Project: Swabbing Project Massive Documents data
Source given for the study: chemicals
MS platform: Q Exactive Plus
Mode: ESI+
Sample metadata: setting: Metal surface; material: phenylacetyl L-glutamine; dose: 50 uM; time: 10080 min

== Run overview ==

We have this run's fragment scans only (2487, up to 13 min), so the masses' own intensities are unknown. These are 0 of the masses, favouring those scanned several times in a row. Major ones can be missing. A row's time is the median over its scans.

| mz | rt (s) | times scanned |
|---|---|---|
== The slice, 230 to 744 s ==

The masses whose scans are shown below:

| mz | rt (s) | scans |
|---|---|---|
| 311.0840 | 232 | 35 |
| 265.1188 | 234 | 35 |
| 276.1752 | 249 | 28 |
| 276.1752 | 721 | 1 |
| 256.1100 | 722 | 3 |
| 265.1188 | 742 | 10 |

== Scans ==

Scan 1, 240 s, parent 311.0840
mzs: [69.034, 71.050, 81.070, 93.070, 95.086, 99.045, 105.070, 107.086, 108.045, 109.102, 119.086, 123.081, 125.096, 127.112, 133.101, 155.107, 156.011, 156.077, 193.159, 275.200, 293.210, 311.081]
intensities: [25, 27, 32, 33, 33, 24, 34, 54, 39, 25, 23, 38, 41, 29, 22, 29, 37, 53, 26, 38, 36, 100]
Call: Likely Sulfadimethoxine, COc1cc(NS(=O)(=O)c2ccc(N)cc2)nc(OC)n1 or a close isomer (C12H14N4O4S, [M+H]+). A better scan would help confirm this. Estimated probability 0.74.
Assigned peaks: 69.034: C4H5O+; 71.050: C4H7O+; 81.070: C6H9+; 93.070: C7H9+; 95.086: C7H11+; 99.045: C5H7O2+; 105.070: C8H9+; 107.086: C8H11+; 108.045: C6H6NO+; 109.102: C8H13+; 119.086: C9H11+ loss of C3H4N4O4S; 123.081: C8H11O+ loss of C4H4N4O3S; 125.096: C8H13O+ loss of C4H2N4O3S; 133.101: C10H13+ loss of C2H2N4O4S; 155.107: C9H15O2+ loss of C3N4O2S; 156.011: C6H6NO2S+ loss of C6H9N3O2; 156.077: C6H10N3O2+ loss of C6H5NO2S; 311.081: C12H15N4O4S+ (precursor)
Possible structures for C12H14N4O4S [M+H]+ (probability): 0.31 Sulfadimethoxine, COc1cc(NS(=O)(=O)c2ccc(N)cc2)nc(OC)n1; 0.06 Sulfadoxine, COc1ncnc(NS(=O)(=O)c2ccc(N)cc2)c1OC; 0.05 sulphamoprine, COc1cc(OC)nc(NS(=O)(=O)c2ccc(N)cc2)n1; 0.58 none of these

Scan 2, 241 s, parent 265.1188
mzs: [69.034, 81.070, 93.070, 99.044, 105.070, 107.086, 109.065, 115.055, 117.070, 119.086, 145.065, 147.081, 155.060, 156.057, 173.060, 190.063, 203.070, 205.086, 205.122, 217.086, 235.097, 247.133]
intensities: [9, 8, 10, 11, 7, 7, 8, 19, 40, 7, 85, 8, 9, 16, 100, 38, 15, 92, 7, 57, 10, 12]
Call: Likely formula C13H16N2O4 ([M+H]+, ion C13H17N2O4+). Estimated probability 0.74.
Assigned peaks: 69.034: C4H5O+ loss of C9H12N2O3; 81.070: C6H9+ loss of C7H8N2O4; 93.070: C7H9+ loss of C6H8N2O4; 99.044: C5H7O2+ loss of C8H10N2O2; 105.070: C8H9+ loss of C5H8N2O4; 107.086: C8H11+ loss of C5H6N2O4; 109.065: C7H9O+ loss of C6H8N2O3; 115.055: C9H7+ loss of C4H10N2O4; 117.070: C9H9+ loss of C4H8N2O4; 119.086: C9H11+ loss of C4H6N2O4; 145.065: C10H9O+ loss of C3H8N2O3; 147.081: C10H11O+ loss of C3H6N2O3; 155.060: C10H7N2+; 156.057: C11H8O+•; 173.060: C11H9O2+ loss of C2H8N2O2; 190.063: C11H10O3+•; 203.070: C12H11O3+ loss of CH6N2O; 205.086: C12H13O3+ loss of CH4N2O

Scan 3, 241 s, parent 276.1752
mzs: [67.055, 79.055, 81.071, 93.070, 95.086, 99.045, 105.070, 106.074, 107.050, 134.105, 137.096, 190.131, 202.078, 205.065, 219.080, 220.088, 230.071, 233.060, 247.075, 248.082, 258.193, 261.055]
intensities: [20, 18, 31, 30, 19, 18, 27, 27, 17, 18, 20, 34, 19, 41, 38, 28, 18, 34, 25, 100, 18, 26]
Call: Best ion formula, uncertain: C20H22N+. A better scan would help confirm this.

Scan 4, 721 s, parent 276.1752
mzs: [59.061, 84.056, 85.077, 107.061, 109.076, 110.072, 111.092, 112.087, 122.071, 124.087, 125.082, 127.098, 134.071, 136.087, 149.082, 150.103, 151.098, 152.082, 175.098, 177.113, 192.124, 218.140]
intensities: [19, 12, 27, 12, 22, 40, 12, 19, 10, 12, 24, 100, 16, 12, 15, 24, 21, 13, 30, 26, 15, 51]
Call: Fragments with one fitting formula: 111.092 C6H11N2+, 85.077 C4H9N2+, 59.061 C2H7N2+. No formula scored well. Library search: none.

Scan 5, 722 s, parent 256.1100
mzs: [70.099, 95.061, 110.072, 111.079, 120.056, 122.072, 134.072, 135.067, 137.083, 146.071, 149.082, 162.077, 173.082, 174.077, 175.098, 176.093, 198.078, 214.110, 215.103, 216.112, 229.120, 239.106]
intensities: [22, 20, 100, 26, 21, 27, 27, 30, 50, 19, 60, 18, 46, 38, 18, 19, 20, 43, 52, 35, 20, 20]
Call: Likely inorganic or metal-containing ion. A better scan would help confirm this. Estimated probability 0.78.

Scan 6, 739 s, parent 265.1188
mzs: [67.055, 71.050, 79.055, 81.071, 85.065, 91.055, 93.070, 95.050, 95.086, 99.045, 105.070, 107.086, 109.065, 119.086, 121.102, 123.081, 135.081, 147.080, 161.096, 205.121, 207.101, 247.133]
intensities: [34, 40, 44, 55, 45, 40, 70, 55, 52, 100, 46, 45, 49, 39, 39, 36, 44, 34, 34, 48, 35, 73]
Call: Best ion formula, uncertain: C13H17N2O4+. A better scan would help confirm this. Estimated probability 0.83.
Assigned peaks: 67.055: C5H7+ loss of C8H10N2O4; 71.050: C4H7O+ loss of C9H10N2O3; 79.055: C6H7+ loss of C7H10N2O4; 81.071: C6H9+ loss of C7H8N2O4; 85.065: C5H9O+ loss of C8H8N2O3; 91.055: C7H7+ loss of C6H10N2O4; 93.070: C7H9+ loss of C6H8N2O4; 95.050: C6H7O+ loss of C7H10N2O3; 95.086: C7H11+ loss of C6H6N2O4; 99.045: C5H7O2+ loss of C8H10N2O2; 105.070: C8H9+ loss of C5H8N2O4; 107.086: C8H11+ loss of C5H6N2O4; 109.065: C7H9O+ loss of C6H8N2O3; 119.086: C9H11+ loss of C4H6N2O4; 123.081: C8H11O+ loss of C5H6N2O3; 135.081: C9H11O+ loss of C4H6N2O3; 147.080: C10H11O+ loss of C3H6N2O3; 161.096: C11H13O+ loss of C2H4N2O3; 207.101: C12H15O3+ loss of CH2N2O
Possible structures for C13H16N2O4 [M+H]+ (probability): 0.17 Phenylacetylglutamine, NC(=O)CCC(NC(=O)Cc1ccccc1)C(=O)O; 0.83 none of these

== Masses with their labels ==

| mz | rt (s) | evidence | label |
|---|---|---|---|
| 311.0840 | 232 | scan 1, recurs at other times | likely Sulfadimethoxine or an isomer, C12H14N4O4S [M+H]+, often an added standard (perhaps background, or a peak's tail) |
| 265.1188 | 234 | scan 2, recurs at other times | probably C13H16N2O4 [M+H]+ (perhaps background, or a peak's tail) |
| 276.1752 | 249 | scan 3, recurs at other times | tentatively C20H22N+ (perhaps background, or a peak's tail) |
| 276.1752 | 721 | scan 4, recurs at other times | unknown (perhaps background, or a peak's tail) |
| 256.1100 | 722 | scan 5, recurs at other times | probably an inorganic or metal-containing ion (perhaps background, or a peak's tail) |
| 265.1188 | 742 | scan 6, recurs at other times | tentatively C13H17N2O4+ (perhaps background, or a peak's tail) |